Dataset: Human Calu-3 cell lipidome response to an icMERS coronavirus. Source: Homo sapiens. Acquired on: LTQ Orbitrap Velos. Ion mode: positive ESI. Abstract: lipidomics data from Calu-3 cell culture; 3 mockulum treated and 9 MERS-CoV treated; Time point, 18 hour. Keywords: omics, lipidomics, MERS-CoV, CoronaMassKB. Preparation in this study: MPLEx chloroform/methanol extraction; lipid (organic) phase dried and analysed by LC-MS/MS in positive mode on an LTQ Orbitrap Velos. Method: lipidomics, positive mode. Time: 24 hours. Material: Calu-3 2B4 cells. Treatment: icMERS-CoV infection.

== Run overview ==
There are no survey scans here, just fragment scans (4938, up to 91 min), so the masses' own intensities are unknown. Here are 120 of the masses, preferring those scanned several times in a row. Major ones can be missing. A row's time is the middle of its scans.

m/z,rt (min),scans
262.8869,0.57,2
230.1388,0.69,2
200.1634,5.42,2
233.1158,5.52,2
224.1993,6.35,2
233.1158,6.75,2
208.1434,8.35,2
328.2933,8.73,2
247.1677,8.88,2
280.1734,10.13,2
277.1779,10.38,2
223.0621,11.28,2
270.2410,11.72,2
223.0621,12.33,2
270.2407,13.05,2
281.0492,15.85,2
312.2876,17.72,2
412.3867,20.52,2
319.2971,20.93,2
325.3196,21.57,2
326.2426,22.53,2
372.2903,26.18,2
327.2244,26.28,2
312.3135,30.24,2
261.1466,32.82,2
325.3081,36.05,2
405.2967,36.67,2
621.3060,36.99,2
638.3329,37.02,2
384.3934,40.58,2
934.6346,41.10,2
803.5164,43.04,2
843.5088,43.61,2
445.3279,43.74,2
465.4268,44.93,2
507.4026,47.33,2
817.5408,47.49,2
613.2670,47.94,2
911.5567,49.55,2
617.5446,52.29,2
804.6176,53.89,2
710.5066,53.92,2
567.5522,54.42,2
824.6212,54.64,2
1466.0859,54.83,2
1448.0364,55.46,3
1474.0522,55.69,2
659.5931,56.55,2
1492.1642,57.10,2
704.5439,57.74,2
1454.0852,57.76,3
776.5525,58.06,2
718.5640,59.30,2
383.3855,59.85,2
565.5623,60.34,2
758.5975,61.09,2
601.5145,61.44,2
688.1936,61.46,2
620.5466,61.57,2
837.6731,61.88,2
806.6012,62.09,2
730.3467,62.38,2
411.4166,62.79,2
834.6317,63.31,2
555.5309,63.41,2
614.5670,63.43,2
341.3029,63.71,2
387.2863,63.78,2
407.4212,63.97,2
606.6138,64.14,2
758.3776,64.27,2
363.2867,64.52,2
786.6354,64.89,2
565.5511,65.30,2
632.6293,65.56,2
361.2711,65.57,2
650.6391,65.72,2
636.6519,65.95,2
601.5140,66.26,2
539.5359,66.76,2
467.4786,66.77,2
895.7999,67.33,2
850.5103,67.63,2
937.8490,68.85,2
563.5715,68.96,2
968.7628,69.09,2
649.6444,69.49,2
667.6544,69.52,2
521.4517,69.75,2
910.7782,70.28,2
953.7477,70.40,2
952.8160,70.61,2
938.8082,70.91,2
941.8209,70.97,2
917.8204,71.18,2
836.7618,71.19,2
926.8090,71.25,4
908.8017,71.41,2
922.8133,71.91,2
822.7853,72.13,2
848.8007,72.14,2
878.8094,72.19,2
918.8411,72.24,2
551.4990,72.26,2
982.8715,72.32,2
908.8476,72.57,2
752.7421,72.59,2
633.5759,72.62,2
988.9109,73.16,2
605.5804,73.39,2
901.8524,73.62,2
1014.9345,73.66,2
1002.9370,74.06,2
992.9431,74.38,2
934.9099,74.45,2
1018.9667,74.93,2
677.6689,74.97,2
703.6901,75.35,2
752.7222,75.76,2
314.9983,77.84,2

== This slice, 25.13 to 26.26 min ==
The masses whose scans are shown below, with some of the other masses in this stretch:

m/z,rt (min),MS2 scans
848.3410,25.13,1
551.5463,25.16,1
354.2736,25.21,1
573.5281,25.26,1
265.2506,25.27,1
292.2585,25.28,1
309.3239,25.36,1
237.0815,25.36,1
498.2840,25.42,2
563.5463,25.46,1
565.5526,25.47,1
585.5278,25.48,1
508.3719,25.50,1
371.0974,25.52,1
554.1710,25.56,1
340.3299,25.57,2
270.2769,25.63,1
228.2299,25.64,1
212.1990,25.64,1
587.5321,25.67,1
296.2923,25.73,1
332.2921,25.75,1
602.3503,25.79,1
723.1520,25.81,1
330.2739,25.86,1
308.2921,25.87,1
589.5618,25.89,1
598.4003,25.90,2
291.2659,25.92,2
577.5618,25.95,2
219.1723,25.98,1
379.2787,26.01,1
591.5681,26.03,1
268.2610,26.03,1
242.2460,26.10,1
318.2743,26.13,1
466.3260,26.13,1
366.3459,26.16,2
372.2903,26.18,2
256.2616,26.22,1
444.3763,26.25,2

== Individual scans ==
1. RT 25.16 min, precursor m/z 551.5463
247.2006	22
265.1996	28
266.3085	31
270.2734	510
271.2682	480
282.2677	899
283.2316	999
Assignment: Composition C35H71N2O2+; not identified further. A better scan would help confirm this.

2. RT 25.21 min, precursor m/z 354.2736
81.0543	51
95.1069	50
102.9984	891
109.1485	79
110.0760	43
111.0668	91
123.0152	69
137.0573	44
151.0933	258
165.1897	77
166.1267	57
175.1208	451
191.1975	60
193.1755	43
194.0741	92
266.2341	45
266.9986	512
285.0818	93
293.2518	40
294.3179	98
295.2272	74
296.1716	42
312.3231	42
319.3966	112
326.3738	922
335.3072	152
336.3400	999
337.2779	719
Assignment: Best ion formula, uncertain: C22H37NNaO+. This ion alone may not settle the call.

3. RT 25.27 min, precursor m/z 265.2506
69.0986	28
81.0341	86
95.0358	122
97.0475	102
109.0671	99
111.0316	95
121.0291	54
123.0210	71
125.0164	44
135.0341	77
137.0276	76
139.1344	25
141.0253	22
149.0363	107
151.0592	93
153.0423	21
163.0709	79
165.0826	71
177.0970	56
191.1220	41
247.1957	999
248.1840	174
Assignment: Composition C18H33O+; not identified further. A better scan would help confirm this. Some main peaks are unassigned, so the spectrum may be mixed.

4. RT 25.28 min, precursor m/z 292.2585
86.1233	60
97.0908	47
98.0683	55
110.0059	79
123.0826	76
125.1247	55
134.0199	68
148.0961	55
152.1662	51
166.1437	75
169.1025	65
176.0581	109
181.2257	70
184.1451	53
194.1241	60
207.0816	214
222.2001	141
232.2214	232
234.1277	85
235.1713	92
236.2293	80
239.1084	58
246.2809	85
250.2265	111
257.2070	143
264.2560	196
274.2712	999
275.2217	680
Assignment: Best ion formula, uncertain: C17H35NNaO+. This ion alone may not settle the call. Some main peaks are unassigned, so the spectrum may be mixed.

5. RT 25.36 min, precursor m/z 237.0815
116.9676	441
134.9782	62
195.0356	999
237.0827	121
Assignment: Likely inorganic or metal-containing ion. Estimated probability 0.93.

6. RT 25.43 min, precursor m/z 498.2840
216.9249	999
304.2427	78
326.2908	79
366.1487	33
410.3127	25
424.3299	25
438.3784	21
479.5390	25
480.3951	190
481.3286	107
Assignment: Best ion formula, uncertain: C26H44NO6S+. A better scan would help confirm this. Some main peaks are unassigned, so the spectrum may be mixed.

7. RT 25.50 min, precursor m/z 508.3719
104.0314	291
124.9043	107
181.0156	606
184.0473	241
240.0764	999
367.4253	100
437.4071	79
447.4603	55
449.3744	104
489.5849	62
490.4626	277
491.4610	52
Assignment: Best ion formula, uncertain: C26H55NO6P+.

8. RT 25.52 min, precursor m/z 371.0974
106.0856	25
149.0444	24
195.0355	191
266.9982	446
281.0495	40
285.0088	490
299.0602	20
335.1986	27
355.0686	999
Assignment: Likely siloxane background ion. Estimated probability 0.95.

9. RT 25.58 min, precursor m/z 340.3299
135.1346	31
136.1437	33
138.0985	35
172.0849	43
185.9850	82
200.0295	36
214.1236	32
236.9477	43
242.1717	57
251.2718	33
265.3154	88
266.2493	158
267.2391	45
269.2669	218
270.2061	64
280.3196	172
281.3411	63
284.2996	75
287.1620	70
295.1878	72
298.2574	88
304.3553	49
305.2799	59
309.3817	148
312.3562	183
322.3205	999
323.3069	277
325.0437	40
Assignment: Best ion formula, uncertain: C20H42N3O+.

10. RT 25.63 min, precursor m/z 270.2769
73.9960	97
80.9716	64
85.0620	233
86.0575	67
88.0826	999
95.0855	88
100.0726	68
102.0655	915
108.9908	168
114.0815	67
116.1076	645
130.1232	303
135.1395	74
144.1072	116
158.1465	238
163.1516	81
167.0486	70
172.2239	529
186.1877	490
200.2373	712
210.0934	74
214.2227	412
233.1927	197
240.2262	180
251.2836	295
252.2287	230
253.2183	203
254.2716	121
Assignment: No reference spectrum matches. Formula: undetermined.

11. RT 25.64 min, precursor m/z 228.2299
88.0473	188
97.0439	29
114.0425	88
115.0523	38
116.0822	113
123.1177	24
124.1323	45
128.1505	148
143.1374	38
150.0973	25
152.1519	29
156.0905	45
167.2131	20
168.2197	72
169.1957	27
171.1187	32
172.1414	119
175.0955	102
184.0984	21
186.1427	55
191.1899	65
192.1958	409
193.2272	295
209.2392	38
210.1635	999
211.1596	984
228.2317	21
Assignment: Best ion formula, uncertain: C14H30NO+. A better scan would help confirm this. Some main peaks are unassigned, so the spectrum may be mixed.

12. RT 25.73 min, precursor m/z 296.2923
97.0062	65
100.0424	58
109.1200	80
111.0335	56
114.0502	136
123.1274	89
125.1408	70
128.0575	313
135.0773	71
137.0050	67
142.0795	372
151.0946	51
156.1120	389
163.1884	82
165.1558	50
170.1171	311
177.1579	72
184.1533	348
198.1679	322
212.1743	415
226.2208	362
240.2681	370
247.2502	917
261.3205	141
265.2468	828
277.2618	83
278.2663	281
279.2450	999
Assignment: Best ion formula, uncertain: C19H38NO+. A better scan would help confirm this. Some main peaks are unassigned, so the spectrum may be mixed.

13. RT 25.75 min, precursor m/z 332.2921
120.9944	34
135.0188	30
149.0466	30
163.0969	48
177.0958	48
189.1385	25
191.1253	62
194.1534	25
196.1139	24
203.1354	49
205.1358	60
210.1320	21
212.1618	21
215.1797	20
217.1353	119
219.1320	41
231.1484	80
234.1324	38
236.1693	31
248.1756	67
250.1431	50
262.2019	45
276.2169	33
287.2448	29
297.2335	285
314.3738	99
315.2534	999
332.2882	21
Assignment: Composition C22H38NO+; not identified further. A better scan would help confirm this.

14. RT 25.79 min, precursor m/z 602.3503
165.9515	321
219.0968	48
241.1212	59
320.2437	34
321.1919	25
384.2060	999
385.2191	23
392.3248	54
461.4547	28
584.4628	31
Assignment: Likely Cn1c(=O)n(Cc2cc(C(C)(C)C)c(O)c(C(C)(C)C)c2)c(=O)n(Cc2cc(C(C)(C)C)c(O)c(C(C)(C)C)c2)c1=O (C34H49N3O5, [M+Na]+). A better scan would help confirm this. Estimated probability 0.70.
Chance of each structure for C34H49N3O5 [M+Na]+:
Cn1c(=O)n(Cc2cc(C(C)(C)C)c(O)c(C(C)(C)C)c2)c(=O)n(Cc2cc(C(C)(C)C)c(O)c(C(C)(C)C)c2)c1=O (70%)
other (30%)
Annotated peaks:
219.0968 = C8H15N2O5+
241.1212 = C16H17O2+
384.2060 = C25H29NaO2+•

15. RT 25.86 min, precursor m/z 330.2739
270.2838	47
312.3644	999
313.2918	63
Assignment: Composition C20H37NNaO+; not identified further. This ion alone may not settle the call.

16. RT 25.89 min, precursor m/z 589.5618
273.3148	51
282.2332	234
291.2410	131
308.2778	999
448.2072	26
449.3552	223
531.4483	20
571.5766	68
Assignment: Best ion formula, uncertain: C38H73N2O2+. A better scan would help confirm this. Some main peaks are unassigned, so the spectrum may be mixed.

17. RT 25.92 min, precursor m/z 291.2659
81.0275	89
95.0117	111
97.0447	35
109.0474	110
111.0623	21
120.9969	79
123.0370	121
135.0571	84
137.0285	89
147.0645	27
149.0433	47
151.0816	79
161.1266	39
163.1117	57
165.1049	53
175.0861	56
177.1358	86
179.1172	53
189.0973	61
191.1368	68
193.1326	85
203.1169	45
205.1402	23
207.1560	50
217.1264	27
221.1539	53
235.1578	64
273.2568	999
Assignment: Likely formula C20H34O ([M+H]+, ion C20H35O+). Estimated probability 0.76.
Chance of each structure for C20H34O [M+H]+:
Manoyl oxide, C=CC1(C)CCC2C(C)(CCC3C(C)(C)CCCC32C)O1 (14%)
other (86%)
Annotated peaks:
163.1117 = C11H15O+
273.2568 = C20H33+

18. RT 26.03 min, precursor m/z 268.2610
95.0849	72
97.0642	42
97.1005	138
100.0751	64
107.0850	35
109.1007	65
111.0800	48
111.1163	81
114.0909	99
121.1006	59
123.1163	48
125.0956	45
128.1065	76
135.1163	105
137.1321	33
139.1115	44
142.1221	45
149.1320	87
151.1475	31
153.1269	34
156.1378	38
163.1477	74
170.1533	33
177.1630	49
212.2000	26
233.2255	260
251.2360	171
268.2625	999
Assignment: Likely the lipid FA 17:1 amide (C17H33NO, [M+H]+). Estimated probability 0.81.
Annotated peaks:
95.0849 = C7H11+
97.0642 = C6H9O+
97.1005 = C7H13+
100.0751 = C5H10NO+
107.0850 = C8H11+
109.1007 = C8H13+
111.0800 = C7H11O+
111.1163 = C8H15+
114.0909 = C6H12NO+
121.1006 = C9H13+
123.1163 = C9H15+
125.0956 = C8H13O+
128.1065 = C7H14NO+
135.1163 = C10H15+
137.1321 = C10H17+
139.1115 = C9H15O+
142.1221 = C8H16NO+
151.1475 = C11H19+
153.1269 = C10H17O+
156.1378 = C9H18NO+
170.1533 = C10H20NO+
212.2000 = C13H26NO+
233.2255 = C17H29+
251.2360 = C17H31O+
268.2625 = C17H34NO+ precursor

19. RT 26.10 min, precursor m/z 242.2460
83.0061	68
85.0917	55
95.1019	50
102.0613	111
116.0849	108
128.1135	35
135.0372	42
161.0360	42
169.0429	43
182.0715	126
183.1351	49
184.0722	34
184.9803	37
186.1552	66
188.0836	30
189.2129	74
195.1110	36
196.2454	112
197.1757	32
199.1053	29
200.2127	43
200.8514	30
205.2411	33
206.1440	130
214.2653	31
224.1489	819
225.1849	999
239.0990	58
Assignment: Best ion formula, uncertain: C15H32NO+. A better scan would help confirm this. Some main peaks are unassigned, so the spectrum may be mixed.

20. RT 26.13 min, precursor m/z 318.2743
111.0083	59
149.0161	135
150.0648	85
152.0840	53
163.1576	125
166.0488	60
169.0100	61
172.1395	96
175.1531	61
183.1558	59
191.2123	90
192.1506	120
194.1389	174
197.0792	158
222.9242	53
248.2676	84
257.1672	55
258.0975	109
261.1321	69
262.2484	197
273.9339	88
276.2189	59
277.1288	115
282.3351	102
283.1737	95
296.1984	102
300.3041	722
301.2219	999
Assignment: Composition C19H37NNaO+; not identified further. This ion alone may not settle the call.

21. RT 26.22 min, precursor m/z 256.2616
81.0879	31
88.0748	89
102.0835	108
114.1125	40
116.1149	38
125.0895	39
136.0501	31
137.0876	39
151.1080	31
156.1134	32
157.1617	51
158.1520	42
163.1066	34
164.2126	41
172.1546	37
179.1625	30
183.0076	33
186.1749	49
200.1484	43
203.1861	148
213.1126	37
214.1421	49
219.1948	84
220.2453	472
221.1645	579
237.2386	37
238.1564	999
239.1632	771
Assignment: Best ion formula, uncertain: C16H34NO+. A better scan would help confirm this. Some main peaks are unassigned, so the spectrum may be mixed.

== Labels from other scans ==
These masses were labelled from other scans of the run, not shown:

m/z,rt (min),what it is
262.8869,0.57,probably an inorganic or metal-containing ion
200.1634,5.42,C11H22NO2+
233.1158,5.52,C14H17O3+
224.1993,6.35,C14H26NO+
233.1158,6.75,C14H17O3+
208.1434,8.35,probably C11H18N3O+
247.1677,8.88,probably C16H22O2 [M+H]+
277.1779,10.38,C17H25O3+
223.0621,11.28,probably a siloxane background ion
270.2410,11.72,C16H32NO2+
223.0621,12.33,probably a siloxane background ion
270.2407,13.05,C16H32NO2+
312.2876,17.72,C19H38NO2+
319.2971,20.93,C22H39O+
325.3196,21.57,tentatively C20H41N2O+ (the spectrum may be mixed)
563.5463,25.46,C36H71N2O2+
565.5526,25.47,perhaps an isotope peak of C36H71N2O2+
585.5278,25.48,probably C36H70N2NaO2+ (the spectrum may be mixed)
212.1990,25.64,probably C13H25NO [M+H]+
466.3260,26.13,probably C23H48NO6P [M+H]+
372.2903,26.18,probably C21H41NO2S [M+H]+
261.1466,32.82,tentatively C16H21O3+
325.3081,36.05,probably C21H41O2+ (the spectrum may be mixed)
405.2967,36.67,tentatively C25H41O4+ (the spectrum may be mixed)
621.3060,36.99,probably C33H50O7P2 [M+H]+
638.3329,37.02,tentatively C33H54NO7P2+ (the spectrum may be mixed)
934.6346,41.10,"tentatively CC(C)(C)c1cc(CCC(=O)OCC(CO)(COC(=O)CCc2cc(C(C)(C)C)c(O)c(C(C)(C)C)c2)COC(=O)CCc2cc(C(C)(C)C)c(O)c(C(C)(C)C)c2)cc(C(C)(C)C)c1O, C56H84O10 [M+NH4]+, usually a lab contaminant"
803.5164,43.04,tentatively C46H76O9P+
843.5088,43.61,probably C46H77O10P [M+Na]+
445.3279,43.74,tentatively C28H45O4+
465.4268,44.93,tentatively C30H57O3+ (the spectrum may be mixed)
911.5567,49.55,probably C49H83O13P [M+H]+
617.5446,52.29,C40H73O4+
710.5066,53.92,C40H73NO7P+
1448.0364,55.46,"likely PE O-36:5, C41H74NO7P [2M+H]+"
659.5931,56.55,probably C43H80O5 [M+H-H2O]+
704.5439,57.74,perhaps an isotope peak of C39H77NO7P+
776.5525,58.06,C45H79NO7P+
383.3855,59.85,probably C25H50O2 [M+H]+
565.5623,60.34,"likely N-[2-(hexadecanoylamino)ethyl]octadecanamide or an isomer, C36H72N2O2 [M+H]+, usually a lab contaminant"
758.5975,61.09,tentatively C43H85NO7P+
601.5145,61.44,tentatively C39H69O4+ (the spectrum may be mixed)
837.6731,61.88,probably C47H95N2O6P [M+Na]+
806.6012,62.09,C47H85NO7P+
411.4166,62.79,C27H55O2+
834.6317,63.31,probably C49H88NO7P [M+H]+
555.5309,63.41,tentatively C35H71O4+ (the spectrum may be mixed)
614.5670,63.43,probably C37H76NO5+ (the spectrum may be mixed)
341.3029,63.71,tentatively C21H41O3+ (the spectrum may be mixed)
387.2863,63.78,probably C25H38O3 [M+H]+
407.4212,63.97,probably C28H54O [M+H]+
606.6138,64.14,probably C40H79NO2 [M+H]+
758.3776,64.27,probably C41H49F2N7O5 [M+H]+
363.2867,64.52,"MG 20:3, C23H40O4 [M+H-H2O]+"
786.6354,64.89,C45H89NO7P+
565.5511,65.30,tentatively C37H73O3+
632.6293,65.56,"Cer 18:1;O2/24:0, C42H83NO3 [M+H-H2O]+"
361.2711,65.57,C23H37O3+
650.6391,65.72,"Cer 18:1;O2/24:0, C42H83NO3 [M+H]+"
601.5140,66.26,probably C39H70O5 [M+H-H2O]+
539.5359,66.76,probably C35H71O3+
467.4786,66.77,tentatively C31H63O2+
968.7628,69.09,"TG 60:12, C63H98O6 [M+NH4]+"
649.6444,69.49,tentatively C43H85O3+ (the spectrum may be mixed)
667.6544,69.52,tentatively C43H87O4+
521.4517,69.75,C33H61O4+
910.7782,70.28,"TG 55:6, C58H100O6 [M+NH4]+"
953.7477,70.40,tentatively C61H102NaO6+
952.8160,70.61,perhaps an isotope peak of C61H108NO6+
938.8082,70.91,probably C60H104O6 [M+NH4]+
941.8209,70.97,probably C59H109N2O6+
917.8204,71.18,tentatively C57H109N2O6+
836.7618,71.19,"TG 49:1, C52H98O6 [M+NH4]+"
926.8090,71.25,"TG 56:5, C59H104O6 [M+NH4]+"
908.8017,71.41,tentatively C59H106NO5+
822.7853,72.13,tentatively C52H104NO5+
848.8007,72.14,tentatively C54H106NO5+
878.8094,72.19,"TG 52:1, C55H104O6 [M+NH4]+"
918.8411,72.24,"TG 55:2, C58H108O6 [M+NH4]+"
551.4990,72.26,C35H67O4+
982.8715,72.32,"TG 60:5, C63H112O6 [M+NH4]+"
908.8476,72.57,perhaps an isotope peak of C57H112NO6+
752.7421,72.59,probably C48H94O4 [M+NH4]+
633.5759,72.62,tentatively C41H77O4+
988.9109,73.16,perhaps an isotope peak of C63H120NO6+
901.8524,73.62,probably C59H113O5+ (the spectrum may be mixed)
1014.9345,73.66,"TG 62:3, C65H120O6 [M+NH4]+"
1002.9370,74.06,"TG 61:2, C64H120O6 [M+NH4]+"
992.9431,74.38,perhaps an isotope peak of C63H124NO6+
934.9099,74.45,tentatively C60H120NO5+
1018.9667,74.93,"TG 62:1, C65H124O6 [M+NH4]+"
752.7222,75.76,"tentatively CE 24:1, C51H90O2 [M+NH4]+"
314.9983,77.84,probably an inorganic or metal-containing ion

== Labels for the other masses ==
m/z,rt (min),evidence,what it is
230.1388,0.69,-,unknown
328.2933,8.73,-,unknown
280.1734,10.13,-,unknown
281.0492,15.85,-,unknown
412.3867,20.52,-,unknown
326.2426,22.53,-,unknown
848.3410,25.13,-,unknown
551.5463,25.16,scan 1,probably C35H71N2O2+
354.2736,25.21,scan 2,tentatively C22H37NNaO+
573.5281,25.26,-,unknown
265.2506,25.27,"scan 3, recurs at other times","probably C18H33O+ (the spectrum may be mixed) (perhaps background, or a peak's tail)"
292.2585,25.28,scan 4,tentatively C17H35NNaO+ (the spectrum may be mixed)
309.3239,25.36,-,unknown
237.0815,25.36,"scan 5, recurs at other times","probably an inorganic or metal-containing ion (perhaps background, or a peak's tail)"
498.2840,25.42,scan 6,tentatively C26H44NO6S+ (the spectrum may be mixed)
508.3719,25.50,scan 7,tentatively C26H55NO6P+
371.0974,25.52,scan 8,probably a siloxane background ion
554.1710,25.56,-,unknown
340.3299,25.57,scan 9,tentatively C20H42N3O+
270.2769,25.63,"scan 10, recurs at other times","unknown (perhaps background, or a peak's tail)"
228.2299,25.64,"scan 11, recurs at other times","tentatively C14H30NO+ (the spectrum may be mixed) (perhaps background, or a peak's tail)"
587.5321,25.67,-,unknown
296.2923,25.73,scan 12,tentatively C19H38NO+ (the spectrum may be mixed)
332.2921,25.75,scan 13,probably C22H38NO+
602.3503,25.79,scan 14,"likely Cn1c(=O)n(Cc2cc(C(C)(C)C)c(O)c(C(C)(C)C)c2)c(=O)n(Cc2cc(C(C)(C)C)c(O)c(C(C)(C)C)c2)c1=O, C34H49N3O5 [M+Na]+, usually a lab contaminant"
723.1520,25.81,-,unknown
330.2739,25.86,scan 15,probably C20H37NNaO+
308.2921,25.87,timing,probably [M+NH4]+ of the molecule that gives 291.2659 (C20H34O)
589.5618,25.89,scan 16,tentatively C38H73N2O2+ (the spectrum may be mixed)
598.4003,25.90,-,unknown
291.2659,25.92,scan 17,probably C20H34O [M+H]+
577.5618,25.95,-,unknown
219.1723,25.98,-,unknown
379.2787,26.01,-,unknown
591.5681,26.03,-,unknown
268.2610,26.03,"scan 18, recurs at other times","likely FA 17:1 amide, C17H33NO [M+H]+, usually a lab contaminant (perhaps background, or a peak's tail)"
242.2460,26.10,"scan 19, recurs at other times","tentatively C15H32NO+ (the spectrum may be mixed) (perhaps background, or a peak's tail)"
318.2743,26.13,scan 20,probably C19H37NNaO+
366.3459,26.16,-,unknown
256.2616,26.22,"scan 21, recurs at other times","tentatively C16H34NO+ (the spectrum may be mixed) (perhaps background, or a peak's tail)"
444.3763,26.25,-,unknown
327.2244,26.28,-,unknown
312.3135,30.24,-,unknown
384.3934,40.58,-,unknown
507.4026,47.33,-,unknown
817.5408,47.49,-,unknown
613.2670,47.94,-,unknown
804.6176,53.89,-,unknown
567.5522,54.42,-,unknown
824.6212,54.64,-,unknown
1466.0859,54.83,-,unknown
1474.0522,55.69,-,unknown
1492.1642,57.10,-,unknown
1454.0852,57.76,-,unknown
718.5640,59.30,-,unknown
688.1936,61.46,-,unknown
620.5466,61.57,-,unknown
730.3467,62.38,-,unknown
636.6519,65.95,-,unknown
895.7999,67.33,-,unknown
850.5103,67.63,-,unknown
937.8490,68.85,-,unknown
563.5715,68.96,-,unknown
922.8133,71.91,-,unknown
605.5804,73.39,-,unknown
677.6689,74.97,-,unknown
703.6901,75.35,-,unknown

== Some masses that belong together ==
- At 25.92 min, 2 masses probably come from one molecule, C20H34O: 291.2659 [M+H]+ and 308.2921 [M+NH4]+.